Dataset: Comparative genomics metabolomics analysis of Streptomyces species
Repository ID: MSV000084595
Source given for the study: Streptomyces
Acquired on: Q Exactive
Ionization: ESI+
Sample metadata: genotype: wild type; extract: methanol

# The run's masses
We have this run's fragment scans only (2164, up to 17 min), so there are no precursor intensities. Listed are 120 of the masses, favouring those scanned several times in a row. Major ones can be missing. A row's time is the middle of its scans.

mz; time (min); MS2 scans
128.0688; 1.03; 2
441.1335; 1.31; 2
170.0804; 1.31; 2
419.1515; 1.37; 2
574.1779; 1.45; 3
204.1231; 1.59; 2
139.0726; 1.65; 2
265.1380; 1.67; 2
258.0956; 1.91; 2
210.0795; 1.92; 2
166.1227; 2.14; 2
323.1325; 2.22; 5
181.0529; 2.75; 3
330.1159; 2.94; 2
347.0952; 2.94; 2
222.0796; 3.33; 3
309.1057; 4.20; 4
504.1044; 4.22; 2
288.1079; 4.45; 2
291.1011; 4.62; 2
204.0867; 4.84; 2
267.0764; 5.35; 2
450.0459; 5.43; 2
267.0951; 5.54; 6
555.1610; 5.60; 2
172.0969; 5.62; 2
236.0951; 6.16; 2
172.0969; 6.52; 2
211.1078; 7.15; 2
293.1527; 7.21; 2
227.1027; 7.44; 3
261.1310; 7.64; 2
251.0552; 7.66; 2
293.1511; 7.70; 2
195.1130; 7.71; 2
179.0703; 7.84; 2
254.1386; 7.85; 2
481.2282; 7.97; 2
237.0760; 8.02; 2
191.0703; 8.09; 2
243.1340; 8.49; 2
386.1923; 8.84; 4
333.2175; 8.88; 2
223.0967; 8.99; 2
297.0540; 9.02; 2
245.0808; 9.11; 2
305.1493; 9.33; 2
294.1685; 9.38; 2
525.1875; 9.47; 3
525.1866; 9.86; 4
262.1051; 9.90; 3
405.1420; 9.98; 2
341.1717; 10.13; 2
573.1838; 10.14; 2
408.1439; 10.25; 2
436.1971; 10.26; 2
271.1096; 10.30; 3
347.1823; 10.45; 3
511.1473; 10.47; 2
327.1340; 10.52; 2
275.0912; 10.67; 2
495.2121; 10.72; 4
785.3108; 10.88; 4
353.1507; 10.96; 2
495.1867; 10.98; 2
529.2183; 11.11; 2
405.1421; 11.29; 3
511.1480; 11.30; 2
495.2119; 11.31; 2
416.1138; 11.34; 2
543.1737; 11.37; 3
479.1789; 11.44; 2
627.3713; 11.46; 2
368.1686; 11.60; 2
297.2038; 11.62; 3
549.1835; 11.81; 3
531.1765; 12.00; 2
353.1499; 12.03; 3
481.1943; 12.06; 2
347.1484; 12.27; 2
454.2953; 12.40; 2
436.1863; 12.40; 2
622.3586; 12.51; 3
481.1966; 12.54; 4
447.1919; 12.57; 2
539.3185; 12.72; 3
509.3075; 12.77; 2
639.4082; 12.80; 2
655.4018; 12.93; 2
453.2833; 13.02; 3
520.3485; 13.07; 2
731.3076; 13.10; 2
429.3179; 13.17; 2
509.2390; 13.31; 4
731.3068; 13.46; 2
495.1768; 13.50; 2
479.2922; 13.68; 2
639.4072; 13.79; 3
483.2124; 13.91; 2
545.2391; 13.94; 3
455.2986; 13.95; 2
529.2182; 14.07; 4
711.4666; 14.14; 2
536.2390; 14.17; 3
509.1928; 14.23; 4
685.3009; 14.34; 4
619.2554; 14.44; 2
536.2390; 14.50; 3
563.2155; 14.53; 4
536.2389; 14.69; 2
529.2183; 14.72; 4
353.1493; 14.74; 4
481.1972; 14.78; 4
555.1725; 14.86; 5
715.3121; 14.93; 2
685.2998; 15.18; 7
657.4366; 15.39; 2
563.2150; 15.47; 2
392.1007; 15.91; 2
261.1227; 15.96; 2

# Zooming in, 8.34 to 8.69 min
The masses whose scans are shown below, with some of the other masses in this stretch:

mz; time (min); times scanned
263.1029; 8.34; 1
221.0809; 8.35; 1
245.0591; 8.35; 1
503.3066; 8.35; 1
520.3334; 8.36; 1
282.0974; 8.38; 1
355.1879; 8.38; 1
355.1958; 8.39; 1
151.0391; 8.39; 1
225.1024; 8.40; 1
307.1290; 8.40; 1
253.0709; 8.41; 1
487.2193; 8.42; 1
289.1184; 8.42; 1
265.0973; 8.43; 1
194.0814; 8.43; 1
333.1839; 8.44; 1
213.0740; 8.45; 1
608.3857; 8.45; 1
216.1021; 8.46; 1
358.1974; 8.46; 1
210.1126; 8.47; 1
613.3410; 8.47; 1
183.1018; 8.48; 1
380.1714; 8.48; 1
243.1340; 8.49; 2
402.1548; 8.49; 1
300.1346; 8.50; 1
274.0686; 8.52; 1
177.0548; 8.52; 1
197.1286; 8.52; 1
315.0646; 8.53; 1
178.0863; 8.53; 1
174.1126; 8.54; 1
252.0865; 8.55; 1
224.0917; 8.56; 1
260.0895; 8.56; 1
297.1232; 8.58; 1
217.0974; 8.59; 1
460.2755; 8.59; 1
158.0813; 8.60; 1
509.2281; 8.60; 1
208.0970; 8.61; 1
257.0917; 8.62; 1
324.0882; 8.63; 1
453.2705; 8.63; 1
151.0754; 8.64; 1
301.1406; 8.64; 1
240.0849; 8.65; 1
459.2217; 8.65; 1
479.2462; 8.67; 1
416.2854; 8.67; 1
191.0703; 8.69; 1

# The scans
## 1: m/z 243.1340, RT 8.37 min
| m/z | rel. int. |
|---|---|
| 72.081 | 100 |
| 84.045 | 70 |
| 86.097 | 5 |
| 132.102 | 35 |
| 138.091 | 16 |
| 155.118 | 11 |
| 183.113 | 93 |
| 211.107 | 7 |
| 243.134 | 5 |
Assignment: Likely formula C11H18N2O4 ([M+H]+, ion C11H19N2O4+). Estimated probability 0.71. Likely class: Carboxylic acids and derivatives.
Peak formulas, by exact mass:
243.134 C11H19N2O4+ (precursor)
211.107 C10H15N2O3+ (loss of CH4O)
183.113 C9H15N2O2+ (loss of C2H4O2)
155.118 C8H15N2O+ (loss of C3H4O3)
138.091 C8H12NO+
132.102 C6H14NO2+
86.097 C5H12N+
84.045 C4H6NO+
72.081 C4H10N+

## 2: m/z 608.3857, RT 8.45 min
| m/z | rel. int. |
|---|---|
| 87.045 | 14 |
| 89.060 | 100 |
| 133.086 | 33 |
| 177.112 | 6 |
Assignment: C26H54O14, [M+NH4]+: HO-PEG13-OH or an isomer (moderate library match). OCCOCCOCCOCCOCCOCCOCCOCCOCCOCCOCCOCCOCCO.
Peak formulas, by exact mass:
177.112 C8H17O4+
133.086 C6H13O3+
89.060 C4H9O2+
87.045 C4H7O2+

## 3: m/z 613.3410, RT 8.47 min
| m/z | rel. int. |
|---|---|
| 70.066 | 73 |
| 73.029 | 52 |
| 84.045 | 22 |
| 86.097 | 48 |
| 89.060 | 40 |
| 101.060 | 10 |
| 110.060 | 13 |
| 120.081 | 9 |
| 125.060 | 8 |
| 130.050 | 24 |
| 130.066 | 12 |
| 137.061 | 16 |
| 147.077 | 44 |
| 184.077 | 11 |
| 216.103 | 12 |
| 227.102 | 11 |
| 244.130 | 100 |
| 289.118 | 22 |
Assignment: Elutes with scan 2, and the two masses fit one molecule, C26H54O14, as [M+NH4]+ there and [M+Na]+ here. From this scan alone: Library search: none. No formula scored well. Small ions: 147.077 C5H11N2O3+, 130.050 C5H8NO3+, 125.060 C7H9O2+, 120.081 C8H10N+, 110.060 C6H8NO+, 101.060 C5H9O2+, 89.060 C4H9O2+, 86.097 C5H12N+.

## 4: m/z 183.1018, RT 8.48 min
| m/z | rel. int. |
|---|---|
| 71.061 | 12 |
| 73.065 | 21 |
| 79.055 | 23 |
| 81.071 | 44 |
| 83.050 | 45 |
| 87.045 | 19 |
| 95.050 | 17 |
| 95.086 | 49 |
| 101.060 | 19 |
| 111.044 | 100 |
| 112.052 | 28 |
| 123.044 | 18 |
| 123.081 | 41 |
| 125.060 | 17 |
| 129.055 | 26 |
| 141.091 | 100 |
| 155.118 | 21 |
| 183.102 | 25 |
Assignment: Composition C10H15O3+; not identified further. Estimated probability 1.00.
Peak formulas, by exact mass:
183.102 C10H15O3+ (precursor)
141.091 C8H13O2+ (loss of C2H2O)
129.055 C6H9O3+ (loss of C4H6)
125.060 C7H9O2+ (loss of C3H6O)
123.081 C8H11O+ (loss of C2H4O2)
123.044 C7H7O2+ (loss of C3H8O)
111.044 C6H7O2+ (loss of C4H8O)
101.060 C5H9O2+ (loss of C5H6O)
95.086 C7H11+ (loss of C3H4O3)
95.050 C6H7O+ (loss of C4H8O2)
87.045 C4H7O2+ (loss of C6H8O)
83.050 C5H7O+
81.071 C6H9+
79.055 C6H7+
73.065 C4H9O+

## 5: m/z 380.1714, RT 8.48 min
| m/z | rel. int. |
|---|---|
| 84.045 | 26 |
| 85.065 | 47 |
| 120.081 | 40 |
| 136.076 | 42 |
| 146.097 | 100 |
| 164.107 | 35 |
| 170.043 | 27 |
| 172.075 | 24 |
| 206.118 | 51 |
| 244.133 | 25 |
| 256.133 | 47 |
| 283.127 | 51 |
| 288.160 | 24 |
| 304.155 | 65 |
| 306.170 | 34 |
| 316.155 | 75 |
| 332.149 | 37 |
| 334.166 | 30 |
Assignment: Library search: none. Ranked ion formulas (unconfirmed): C19H26NO7+ 0.76. Top candidate: [M+H]+ of C19H25NO7. If C19H26NO7+: peaks explained: 334.166 C18H24NO5+, 316.155 C18H22NO4+, 306.170 C17H24NO4+, 304.155 C17H22NO4+, 288.160 C17H22NO3+, 256.133 C16H18NO2+, 244.133 C15H18NO2+, 206.118 C12H16NO2+, 172.075 C11H10NO+, 164.107 C10H14NO+, 146.097 C10H12N+, 136.076 C8H10NO+, 120.081 C8H10N+, 85.065 C5H9O+, 84.045 C4H6NO+. Precursor loses CH2O2 to 334.166.

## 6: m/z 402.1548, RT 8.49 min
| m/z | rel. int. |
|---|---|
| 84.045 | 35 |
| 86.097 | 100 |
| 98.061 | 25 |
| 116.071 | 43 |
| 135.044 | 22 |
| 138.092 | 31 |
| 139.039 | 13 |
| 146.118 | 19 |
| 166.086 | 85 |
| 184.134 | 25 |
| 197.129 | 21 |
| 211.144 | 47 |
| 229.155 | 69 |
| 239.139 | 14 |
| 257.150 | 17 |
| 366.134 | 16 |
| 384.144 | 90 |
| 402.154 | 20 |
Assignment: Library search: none. No formula scored well. Precursor loses H2O to 384.144, 2 H2O to 366.134. Small ions: 146.118 C7H16NO2+, 139.039 C7H7O3+, 138.092 C8H12NO+, 116.071 C5H10NO2+, 98.061 C5H8NO+, 86.097 C5H12N+, 84.045 C4H6NO+.

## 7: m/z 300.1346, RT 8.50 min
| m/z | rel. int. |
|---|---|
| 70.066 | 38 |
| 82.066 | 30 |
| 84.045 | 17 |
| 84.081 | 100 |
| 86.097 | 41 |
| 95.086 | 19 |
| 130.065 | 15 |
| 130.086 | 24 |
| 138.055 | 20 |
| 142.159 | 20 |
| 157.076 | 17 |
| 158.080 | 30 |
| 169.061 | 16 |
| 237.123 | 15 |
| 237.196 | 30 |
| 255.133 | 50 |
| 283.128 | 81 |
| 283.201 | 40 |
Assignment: Best ion formula, uncertain: C16H18N3O3+. This ion alone may not settle the call. Estimated probability 0.64.
Peak formulas, by exact mass:
169.061 C7H9N2O3+
157.076 C10H9N2+
138.055 C7H8NO2+
130.086 C6H12NO2+
130.065 C9H8N+
95.086 C7H11+
86.097 C5H12N+
84.081 C5H10N+
84.045 C4H6NO+
82.066 C5H8N+
70.066 C4H8N+

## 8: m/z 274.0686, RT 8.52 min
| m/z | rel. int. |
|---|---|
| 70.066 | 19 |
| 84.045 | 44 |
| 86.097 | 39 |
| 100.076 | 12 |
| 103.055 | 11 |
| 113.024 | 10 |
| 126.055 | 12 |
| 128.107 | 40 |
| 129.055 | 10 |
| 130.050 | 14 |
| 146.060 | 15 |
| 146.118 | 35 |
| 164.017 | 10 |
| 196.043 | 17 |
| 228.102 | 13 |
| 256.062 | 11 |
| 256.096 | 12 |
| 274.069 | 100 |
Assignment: Best ion formula, uncertain: C12H13NNaO5+. This ion alone may not settle the call. Estimated probability 0.80.
Peak formulas, by exact mass:
274.069 C12H13NNaO5+ (precursor)
146.060 C9H8NO+
130.050 C5H8NO3+
129.055 C6H9O3+
126.055 C6H8NO2+
113.024 C5H5O3+
103.055 C8H7+
100.076 C5H10NO+
84.045 C4H6NO+
70.066 C4H8N+

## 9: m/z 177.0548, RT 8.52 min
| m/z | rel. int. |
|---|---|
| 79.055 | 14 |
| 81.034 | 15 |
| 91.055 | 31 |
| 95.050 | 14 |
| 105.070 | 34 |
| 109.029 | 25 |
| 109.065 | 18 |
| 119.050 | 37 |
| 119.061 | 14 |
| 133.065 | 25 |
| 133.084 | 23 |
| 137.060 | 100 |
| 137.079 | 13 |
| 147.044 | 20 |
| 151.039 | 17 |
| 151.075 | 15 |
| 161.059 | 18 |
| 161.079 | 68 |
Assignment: Composition C10H9O3+; not identified further. Estimated probability 1.00.
Peak formulas, by exact mass:
151.039 C8H7O3+ (loss of C2H2)
147.044 C9H7O2+ (loss of CH2O)
133.065 C9H9O+ (loss of CO2)
119.050 C8H7O+ (loss of C2H2O2)
109.029 C6H5O2+ (loss of C4H4O)
105.070 C8H9+ (loss of C2O3)
95.050 C6H7O+ (loss of C4H2O2)
91.055 C7H7+ (loss of C3H2O3)
81.034 C5H5O+ (loss of C5H4O2)
79.055 C6H7+ (loss of C4H2O3)
Candidates for C10H10O4 [M+H-H2O]+, with the chance of each:
Piperonyl acetate, CC(=O)OCc1ccc2c(c1)OCO2 12%
none of these 88%

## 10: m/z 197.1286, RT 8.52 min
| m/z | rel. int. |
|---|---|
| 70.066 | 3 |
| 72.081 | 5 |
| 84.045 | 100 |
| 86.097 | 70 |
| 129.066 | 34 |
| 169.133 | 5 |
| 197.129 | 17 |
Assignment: Composition C10H17N2O2+; not identified further. Estimated probability 0.93. Likely class: Carboxylic acids and derivatives.
Peak formulas, by exact mass:
197.129 C10H17N2O2+ (precursor)
169.133 C9H17N2O+ (loss of CO)
129.066 C5H9N2O2+ (loss of C5H8)
86.097 C5H12N+
84.045 C4H6NO+
72.081 C4H10N+

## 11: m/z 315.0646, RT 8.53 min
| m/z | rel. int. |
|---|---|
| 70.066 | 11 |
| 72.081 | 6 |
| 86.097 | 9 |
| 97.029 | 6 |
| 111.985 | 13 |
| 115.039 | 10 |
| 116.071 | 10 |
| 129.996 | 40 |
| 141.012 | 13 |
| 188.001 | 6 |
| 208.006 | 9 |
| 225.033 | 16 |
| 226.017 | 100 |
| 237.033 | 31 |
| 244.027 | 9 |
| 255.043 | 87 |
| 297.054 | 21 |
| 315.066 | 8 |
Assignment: Best ion formula, uncertain: C12H15N2O6S+. Estimated probability 0.82.
Peak formulas, by exact mass:
315.066 C12H15N2O6S+ (precursor)
297.054 C12H13N2O5S+ (loss of H2O)
255.043 C10H11N2O4S+ (loss of C2H4O2)
244.027 C9H10NO5S+ (loss of C3H5NO)
237.033 C10H9N2O3S+ (loss of C2H6O3)
226.017 C9H8NO4S+ (loss of C3H7NO2)
225.033 C9H9N2O3S+ (loss of C3H6O3)
208.006 C9H6NO3S+
188.001 C6H6NO4S+
141.012 C5H5N2OS+
129.996 C4H4NO2S+
116.071 C5H10NO2+
115.039 C5H7O3+
111.985 C4H2NOS+
97.029 C5H5O2+
72.081 C4H10N+
70.066 C4H8N+

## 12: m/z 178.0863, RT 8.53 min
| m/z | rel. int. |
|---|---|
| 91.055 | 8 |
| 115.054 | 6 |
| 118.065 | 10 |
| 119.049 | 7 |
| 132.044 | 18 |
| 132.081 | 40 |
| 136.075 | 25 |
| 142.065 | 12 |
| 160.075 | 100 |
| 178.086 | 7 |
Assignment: Likely formula C10H11NO2 ([M+H]+, ion C10H12NO2+). Estimated probability 0.88.
Peak formulas, by exact mass:
178.086 C10H12NO2+ (precursor)
160.075 C10H10NO+ (loss of H2O)
142.065 C10H8N+ (loss of 2 H2O)
136.075 C8H10NO+ (loss of C2H2O)
132.081 C9H10N+ (loss of CH2O2)
132.044 C8H6NO+ (loss of C2H6O)
119.049 C8H7O+ (loss of C2H5NO)
118.065 C8H8N+ (loss of C2H4O2)
115.054 C9H7+ (loss of CH5NO2)
91.055 C7H7+ (loss of C3H5NO2)
Candidates for C10H11NO2 [M+H]+, with the chance of each:
3-(2-hydroxyethyl)-1,3-dihydroindol-2-one, O=C1Nc2ccccc2C1CCO 9%
3-hydroxy-1,3,4,5-tetrahydro-1-benzazepin-2-one, O=C1Nc2ccccc2CCC1O 8%
3a-Hydroxyfuroindoline, OC12CCOC1Nc1ccccc12 4%
CC1c2ccccc2NC(=O)C1O (in silico) 3%
none of these 76%

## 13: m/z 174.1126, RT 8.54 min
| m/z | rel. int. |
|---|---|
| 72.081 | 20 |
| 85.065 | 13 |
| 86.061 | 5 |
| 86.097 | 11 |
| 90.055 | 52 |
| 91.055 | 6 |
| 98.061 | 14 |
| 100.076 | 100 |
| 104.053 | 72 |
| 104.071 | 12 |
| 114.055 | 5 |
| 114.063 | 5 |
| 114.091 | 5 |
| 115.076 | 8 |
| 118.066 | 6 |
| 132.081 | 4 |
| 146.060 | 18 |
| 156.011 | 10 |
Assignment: Likely formula C8H15NO3 ([M+H]+, ion C8H16NO3+). Estimated probability 0.98.
Peak formulas, by exact mass:
115.076 C6H11O2+ (loss of C2H5NO)
114.091 C6H12NO+ (loss of C2H4O2)
114.055 C5H8NO2+ (loss of C3H8O)
104.071 C4H10NO2+ (loss of C4H6O)
100.076 C5H10NO+ (loss of C3H6O2)
98.061 C5H8NO+ (loss of C3H8O2)
91.055 C7H7+
90.055 C3H8NO2+ (loss of C5H8O)
86.097 C5H12N+ (loss of C3H4O3)
86.061 C4H8NO+ (loss of C4H8O2)
85.065 C5H9O+ (loss of C3H7NO2)
72.081 C4H10N+

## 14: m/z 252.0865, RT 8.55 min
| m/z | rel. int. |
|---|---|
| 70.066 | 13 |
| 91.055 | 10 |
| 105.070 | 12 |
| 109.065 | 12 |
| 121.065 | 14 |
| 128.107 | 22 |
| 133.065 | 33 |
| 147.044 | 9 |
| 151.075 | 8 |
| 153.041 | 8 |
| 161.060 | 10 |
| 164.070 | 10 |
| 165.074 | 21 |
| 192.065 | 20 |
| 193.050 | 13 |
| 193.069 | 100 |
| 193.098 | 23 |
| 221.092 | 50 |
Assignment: Composition C12H14NO5+; not identified further. This ion alone may not settle the call. Some main peaks are unassigned, so the spectrum may be mixed.

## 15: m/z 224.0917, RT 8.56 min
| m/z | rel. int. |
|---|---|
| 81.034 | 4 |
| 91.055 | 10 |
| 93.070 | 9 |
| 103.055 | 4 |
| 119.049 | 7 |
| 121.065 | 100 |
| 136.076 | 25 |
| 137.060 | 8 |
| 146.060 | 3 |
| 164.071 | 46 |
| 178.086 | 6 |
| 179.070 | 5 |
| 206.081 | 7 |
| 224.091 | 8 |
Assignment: Composition C11H14NO4+; not identified further. Estimated probability 1.00.
Peak formulas, by exact mass:
224.091 C11H14NO4+ (precursor)
206.081 C11H12NO3+ (loss of H2O)
179.070 C10H11O3+ (loss of CH3NO)
178.086 C10H12NO2+ (loss of CH2O2)
164.071 C9H10NO2+ (loss of C2H4O2)
137.060 C8H9O2+ (loss of C3H5NO2)
136.076 C8H10NO+ (loss of C3H4O3)
121.065 C8H9O+
119.049 C8H7O+
93.070 C7H9+
91.055 C7H7+

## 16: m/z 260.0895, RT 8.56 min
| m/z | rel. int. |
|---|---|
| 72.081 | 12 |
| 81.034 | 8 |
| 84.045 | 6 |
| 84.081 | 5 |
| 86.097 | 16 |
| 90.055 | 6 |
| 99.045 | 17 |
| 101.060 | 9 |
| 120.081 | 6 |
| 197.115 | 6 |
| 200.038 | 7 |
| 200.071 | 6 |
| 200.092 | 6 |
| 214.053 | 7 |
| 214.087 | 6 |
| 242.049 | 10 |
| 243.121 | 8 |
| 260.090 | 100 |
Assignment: Best ion formula, uncertain: C12H15NNaO4+. This ion alone may not settle the call. Estimated probability 0.87.
Peak formulas, by exact mass:
260.090 C12H15NNaO4+ (precursor)
200.092 C9H14NO4+ (loss of C3HNa)
200.071 C12H10NO2+
120.081 C8H10N+
101.060 C5H9O2+
99.045 C5H7O2+
90.055 C3H8NO2+
86.097 C5H12N+
84.081 C5H10N+
84.045 C4H6NO+
81.034 C5H5O+
72.081 C4H10N+

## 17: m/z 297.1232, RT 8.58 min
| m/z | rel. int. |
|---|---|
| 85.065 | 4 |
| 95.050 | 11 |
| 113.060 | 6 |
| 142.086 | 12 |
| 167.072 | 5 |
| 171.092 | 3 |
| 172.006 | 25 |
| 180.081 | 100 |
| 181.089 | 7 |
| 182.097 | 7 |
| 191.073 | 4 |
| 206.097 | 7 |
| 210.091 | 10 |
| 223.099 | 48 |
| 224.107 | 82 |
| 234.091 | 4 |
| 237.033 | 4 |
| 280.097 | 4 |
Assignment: Likely formula C17H16N2O3 ([M+H]+, ion C17H17N2O3+). Estimated probability 0.96. Likely class: Harmala alkaloids.
Peak formulas, by exact mass:
280.097 C17H14NO3+ (loss of NH3)
224.107 C15H14NO+ (loss of C2H3NO2)
223.099 C15H13NO+•
210.091 C14H12NO+ (loss of C3H5NO2)
206.097 C15H12N+ (loss of C2H5NO3)
182.097 C13H12N+
180.081 C13H10N+
142.086 C7H12NO2+
113.060 C6H9O2+
95.050 C6H7O+
Candidates for C17H16N2O3 [M+H]+, with the chance of each:
Cc1ccc(C2NC(C(=O)O)Cc3c2[nH]c2ccccc32)o1 (in silico) 16%
none of these 84%

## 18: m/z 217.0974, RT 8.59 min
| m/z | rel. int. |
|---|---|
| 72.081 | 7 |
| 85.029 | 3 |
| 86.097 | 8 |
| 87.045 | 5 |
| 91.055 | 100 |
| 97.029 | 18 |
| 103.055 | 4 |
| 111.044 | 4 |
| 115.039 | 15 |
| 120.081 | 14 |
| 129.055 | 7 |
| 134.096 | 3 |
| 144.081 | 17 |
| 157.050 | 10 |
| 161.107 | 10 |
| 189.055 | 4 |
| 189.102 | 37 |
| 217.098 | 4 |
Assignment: Tentatively Cyclo-(dehydroAla-Phe), C=C1NC(=O)C(Cc2ccccc2)NC1=O (C12H12N2O2, [M+H]+). Estimated probability 0.58.
Peak formulas, by exact mass:
217.098 C12H13N2O2+ (precursor)
189.102 C11H13N2O+ (loss of CO)
161.107 C10H13N2+ (loss of C2O2)
144.081 C10H10N+ (loss of C2H3NO2)
120.081 C8H10N+ (loss of C4H3NO2)
111.044 C6H7O2+
97.029 C5H5O2+
91.055 C7H7+
87.045 C4H7O2+
Candidates for C12H12N2O2 [M+H]+, with the chance of each:
Cyclo-(dehydroAla-Phe), C=C1NC(=O)C(Cc2ccccc2)NC1=O 58%
none of these 42%

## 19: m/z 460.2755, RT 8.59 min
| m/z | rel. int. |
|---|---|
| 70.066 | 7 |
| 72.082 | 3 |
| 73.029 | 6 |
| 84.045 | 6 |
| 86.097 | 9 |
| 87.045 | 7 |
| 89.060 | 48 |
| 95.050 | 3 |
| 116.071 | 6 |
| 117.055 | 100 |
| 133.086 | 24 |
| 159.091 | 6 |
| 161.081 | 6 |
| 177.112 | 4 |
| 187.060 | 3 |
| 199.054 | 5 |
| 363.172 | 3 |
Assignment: Tentatively COC(=O)COCCOCCOCCOCCOCCOCCOCCOCCO (C19H38O11, [M+NH4]+). Estimated probability 0.53. Likely class: Carboxylic acids and derivatives.
Peak formulas, by exact mass:
177.112 C8H17O4+
161.081 C7H13O4+
133.086 C6H13O3+
117.055 C5H9O3+
89.060 C4H9O2+
87.045 C4H7O2+
73.029 C3H5O2+
Candidates for C19H38O11 [M+NH4]+, with the chance of each:
COC(=O)COCCOCCOCCOCCOCCOCCOCCOCCO 53%
O=C(O)CCOCCOCCOCCOCCOCCOCCOCCOCCO 15%
none of these 32%

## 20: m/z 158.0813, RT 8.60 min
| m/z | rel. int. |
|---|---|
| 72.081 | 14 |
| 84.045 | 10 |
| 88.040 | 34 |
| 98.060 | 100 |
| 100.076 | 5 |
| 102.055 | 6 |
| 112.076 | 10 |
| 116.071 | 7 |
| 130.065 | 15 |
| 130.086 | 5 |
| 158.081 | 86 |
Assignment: Level 3: related to the [M+H]+ ion of N-acetyl-dl-glutamic acid, CC(=O)NC(CCC(=O)O)C(=O)O, with -O2 (-31.9898 Da). 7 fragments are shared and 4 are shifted. Likely C7H11NO3, observed as [M+H]+. The link is tentative.
Peak formulas, by exact mass:
158.081 C7H12NO3+ (precursor)
130.086 C6H12NO2+ (loss of CO)
116.071 C5H10NO2+ (loss of C2H2O)
112.076 C6H10NO+ (loss of CH2O2)
102.055 C4H8NO2+ (loss of C3H4O)
98.060 C5H8NO+ (loss of C2H4O2)
88.040 C3H6NO2+ (loss of C4H6O)
84.045 C4H6NO+ (loss of C3H6O2)
72.081 C4H10N+ (loss of C3H2O3)

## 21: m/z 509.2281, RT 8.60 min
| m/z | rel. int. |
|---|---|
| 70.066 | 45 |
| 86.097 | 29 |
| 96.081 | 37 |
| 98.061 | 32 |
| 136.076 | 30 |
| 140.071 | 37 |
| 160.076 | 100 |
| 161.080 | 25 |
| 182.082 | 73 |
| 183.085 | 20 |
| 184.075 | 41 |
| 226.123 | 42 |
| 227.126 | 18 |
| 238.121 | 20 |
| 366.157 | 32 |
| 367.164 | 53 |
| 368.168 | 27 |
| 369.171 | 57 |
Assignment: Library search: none. No formula scored well. Small ions: 160.076 C10H10NO+, 140.071 C7H10NO2+, 136.076 C8H10NO+, 98.061 C5H8NO+, 96.081 C6H10N+, 86.097 C5H12N+.

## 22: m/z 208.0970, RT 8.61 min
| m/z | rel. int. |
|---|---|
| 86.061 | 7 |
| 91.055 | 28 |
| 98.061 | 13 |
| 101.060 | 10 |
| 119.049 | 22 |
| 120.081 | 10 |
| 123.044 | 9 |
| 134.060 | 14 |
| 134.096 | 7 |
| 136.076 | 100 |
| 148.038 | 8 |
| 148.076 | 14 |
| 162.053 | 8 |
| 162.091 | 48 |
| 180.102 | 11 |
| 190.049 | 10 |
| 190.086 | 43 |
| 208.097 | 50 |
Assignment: Likely formula C11H13NO3 ([M+H]+, ion C11H14NO3+). Estimated probability 0.80.
Peak formulas, by exact mass:
208.097 C11H14NO3+ (precursor)
190.086 C11H12NO2+ (loss of H2O)
180.102 C10H14NO2+ (loss of CO)
162.091 C10H12NO+ (loss of CH2O2)
148.076 C9H10NO+ (loss of C2H4O2)
136.076 C8H10NO+ (loss of C3H4O2)
134.096 C9H12N+ (loss of C2H2O3)
134.060 C8H8NO+ (loss of C3H6O2)
123.044 C7H7O2+ (loss of C4H7NO)
120.081 C8H10N+ (loss of C3H4O3)
119.049 C8H7O+ (loss of C3H7NO2)
101.060 C5H9O2+
98.061 C5H8NO+
91.055 C7H7+
86.061 C4H8NO+

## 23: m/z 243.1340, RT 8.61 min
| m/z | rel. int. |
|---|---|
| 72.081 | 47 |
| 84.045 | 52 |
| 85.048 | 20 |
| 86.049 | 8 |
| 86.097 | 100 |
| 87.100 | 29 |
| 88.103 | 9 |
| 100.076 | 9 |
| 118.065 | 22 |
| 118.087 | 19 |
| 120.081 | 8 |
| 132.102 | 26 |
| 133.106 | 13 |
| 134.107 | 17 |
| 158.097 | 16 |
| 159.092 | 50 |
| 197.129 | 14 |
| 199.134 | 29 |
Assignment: Likely formula C11H18N2O4 ([M+H]+, ion C11H19N2O4+). Estimated probability 0.93.
Peak formulas, by exact mass:
197.129 C10H17N2O2+ (loss of CH2O2)
159.092 C10H11N2+
132.102 C6H14NO2+
120.081 C8H10N+
118.087 C5H12NO2+
118.065 C8H8N+
100.076 C5H10NO+
86.097 C5H12N+
84.045 C4H6NO+
72.081 C4H10N+

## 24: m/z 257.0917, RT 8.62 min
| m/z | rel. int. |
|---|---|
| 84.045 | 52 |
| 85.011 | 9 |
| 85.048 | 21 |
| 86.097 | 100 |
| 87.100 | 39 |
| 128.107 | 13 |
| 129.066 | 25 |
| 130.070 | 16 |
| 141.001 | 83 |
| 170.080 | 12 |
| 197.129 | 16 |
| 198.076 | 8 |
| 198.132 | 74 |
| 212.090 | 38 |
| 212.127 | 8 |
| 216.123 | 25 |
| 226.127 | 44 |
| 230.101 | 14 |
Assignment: Composition C14H13N2O3+; not identified further. A better scan would help confirm this. Some main peaks are unassigned, so the spectrum may be mixed.

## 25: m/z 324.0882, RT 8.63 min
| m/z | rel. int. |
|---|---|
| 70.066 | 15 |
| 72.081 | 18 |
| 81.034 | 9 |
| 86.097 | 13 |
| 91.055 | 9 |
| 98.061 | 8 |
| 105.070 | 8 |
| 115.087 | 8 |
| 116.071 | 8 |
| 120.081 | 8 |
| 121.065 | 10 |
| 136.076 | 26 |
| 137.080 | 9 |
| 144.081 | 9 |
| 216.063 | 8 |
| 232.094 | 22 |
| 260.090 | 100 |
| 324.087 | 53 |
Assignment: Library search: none. No formula scored well. Small ions: 144.081 C10H10N+, 136.076 C8H10NO+, 121.065 C8H9O+, 120.081 C8H10N+, 116.071 C5H10NO2+, 115.087 C5H11N2O+, 105.070 C8H9+, 98.061 C5H8NO+, 91.055 C7H7+, 86.097 C5H12N+.

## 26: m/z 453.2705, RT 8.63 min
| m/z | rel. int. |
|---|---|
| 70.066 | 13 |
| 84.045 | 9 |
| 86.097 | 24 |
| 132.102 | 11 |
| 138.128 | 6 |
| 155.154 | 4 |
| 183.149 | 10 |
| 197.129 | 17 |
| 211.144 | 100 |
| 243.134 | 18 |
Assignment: Best ion formula, uncertain: C22H37N4O6+. Estimated probability 0.68.
Peak formulas, by exact mass:
243.134 C11H19N2O4+
211.144 C11H19N2O2+
197.129 C10H17N2O2+
183.149 C10H19N2O+
138.128 C9H16N+
132.102 C6H14NO2+
86.097 C5H12N+
84.045 C4H6NO+
70.066 C4H8N+

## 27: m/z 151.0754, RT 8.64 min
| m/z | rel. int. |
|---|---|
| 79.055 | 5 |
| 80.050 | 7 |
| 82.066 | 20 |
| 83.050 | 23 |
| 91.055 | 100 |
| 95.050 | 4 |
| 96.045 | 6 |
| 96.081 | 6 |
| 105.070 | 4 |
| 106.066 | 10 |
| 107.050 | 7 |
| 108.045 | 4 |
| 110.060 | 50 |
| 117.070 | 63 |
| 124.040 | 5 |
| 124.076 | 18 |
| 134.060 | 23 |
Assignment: Likely formula C9H10O2 ([M+H]+, ion C9H11O2+).

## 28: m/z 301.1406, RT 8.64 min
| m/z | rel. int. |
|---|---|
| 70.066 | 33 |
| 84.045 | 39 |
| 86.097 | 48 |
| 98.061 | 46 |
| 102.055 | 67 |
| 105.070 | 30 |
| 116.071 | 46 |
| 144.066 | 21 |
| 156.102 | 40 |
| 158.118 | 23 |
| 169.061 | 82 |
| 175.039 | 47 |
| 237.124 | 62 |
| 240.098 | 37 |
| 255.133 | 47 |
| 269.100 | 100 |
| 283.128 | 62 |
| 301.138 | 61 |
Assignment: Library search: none. No formula scored well. Precursor loses C8H13NO5 to 98.061. Small ions: 169.061 C7H9N2O3+, 158.118 C8H16NO2+, 156.102 C8H14NO2+, 144.066 C6H10NO3+, 116.071 C5H10NO2+, 105.070 C8H9+, 102.055 C4H8NO2+, 98.061 C5H8NO+, 86.097 C5H12N+, 84.045 C4H6NO+.

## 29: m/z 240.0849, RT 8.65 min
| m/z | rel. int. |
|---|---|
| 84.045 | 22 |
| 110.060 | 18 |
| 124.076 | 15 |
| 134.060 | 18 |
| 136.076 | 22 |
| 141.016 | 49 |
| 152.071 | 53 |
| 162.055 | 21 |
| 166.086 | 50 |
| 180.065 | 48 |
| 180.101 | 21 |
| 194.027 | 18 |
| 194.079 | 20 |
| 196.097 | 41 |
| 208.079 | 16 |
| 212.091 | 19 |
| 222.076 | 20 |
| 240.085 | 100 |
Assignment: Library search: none. Ranked ion formulas (unconfirmed): C9H15NNaO5+ 0.10. Precursor loses H2O to 222.076, CO to 212.091, CH2O2 to 194.079, C2H4O2 to 180.065. Small ions: 152.071 C8H10NO2+, 136.076 C8H10NO+, 134.060 C8H8NO+, 124.076 C7H10NO+, 110.060 C6H8NO+, 84.045 C4H6NO+.

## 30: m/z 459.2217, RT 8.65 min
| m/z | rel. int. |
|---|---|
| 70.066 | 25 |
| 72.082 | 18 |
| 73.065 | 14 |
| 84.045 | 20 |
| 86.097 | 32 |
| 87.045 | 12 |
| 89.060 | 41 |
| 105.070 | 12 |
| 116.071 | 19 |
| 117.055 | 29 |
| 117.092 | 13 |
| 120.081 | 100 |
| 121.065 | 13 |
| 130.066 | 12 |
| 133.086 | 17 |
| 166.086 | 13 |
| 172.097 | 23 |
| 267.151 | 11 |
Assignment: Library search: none. No formula scored well. Small ions: 133.086 C6H13O3+, 130.066 C9H8N+, 121.065 C8H9O+, 120.081 C8H10N+, 117.092 C6H13O2+, 117.055 C5H9O3+, 116.071 C5H10NO2+, 105.070 C8H9+, 89.060 C4H9O2+, 86.097 C5H12N+, 73.065 C4H9O+.

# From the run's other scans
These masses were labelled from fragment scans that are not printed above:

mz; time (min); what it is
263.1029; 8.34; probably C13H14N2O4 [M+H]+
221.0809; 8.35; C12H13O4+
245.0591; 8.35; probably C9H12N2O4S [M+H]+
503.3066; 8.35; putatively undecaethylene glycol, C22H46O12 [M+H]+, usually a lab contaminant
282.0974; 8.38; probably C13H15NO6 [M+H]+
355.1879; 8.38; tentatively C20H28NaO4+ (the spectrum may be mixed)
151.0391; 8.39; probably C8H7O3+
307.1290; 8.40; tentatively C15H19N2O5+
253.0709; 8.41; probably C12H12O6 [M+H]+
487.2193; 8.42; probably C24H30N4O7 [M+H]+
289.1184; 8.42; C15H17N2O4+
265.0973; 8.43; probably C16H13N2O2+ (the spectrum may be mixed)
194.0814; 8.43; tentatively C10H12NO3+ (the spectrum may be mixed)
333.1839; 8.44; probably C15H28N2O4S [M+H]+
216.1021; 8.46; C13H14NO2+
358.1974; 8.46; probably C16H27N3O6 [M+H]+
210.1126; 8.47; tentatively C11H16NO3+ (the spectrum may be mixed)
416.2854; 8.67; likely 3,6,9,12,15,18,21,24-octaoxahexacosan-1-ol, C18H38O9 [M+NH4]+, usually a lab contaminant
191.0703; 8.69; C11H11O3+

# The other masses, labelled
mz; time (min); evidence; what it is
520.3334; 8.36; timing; probably [M+NH4]+ of the molecule that gives 503.3066 (putatively undecaethylene glycol), usually a lab contaminant
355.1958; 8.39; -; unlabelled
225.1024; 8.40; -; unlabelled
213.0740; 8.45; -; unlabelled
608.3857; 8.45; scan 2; tentatively HO-PEG13-OH or an isomer, C26H54O14 [M+NH4]+, usually a lab contaminant
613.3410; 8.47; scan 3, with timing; probably [M+Na]+ of the molecule that gives 608.3857 (tentatively HO-PEG13-OH or an isomer), usually a lab contaminant
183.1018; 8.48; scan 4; C10H15O3+
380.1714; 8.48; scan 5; unlabelled
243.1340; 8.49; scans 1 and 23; probably C11H18N2O4 [M+H]+
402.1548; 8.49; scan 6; unlabelled
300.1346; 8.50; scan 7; tentatively C16H18N3O3+
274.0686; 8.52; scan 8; tentatively C12H13NNaO5+
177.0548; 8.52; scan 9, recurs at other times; C10H9O3+ (perhaps background, or a peak's tail)
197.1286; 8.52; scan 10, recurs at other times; C10H17N2O2+ (perhaps background, or a peak's tail)
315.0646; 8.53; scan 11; tentatively C12H15N2O6S+
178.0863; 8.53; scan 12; probably C10H11NO2 [M+H]+
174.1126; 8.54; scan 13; probably C8H15NO3 [M+H]+
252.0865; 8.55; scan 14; probably C12H14NO5+ (the spectrum may be mixed)
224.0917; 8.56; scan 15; C11H14NO4+
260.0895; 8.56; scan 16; tentatively C12H15NNaO4+
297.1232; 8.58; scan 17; probably C17H16N2O3 [M+H]+
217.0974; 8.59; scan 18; tentatively Cyclo-(dehydroAla-Phe), C12H12N2O2 [M+H]+
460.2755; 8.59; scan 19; tentatively COC(=O)COCCOCCOCCOCCOCCOCCOCCOCCO, C19H38O11 [M+NH4]+, usually a lab contaminant
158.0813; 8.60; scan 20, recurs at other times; probably C7H11NO3 [M+H]+ (perhaps background, or a peak's tail)
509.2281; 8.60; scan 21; unlabelled
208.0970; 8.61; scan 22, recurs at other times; probably C11H13NO3 [M+H]+ (perhaps background, or a peak's tail)
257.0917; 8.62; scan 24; probably C14H13N2O3+ (the spectrum may be mixed)
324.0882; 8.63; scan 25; unlabelled
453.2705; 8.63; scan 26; tentatively C22H37N4O6+
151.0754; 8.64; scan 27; probably C9H10O2 [M+H]+
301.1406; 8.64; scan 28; unlabelled
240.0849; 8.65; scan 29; unlabelled
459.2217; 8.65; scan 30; unlabelled
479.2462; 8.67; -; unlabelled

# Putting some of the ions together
- At 8.35 min, 2 masses probably come from one molecule, putatively undecaethylene glycol (C22H46O12), usually a lab contaminant: 503.3066 [M+H]+ and 520.3334 [M+NH4]+.
- At 8.45 min, 2 masses probably come from one molecule, tentatively HO-PEG13-OH or an isomer (C26H54O14), usually a lab contaminant: 608.3857 [M+NH4]+ and 613.3410 [M+Na]+.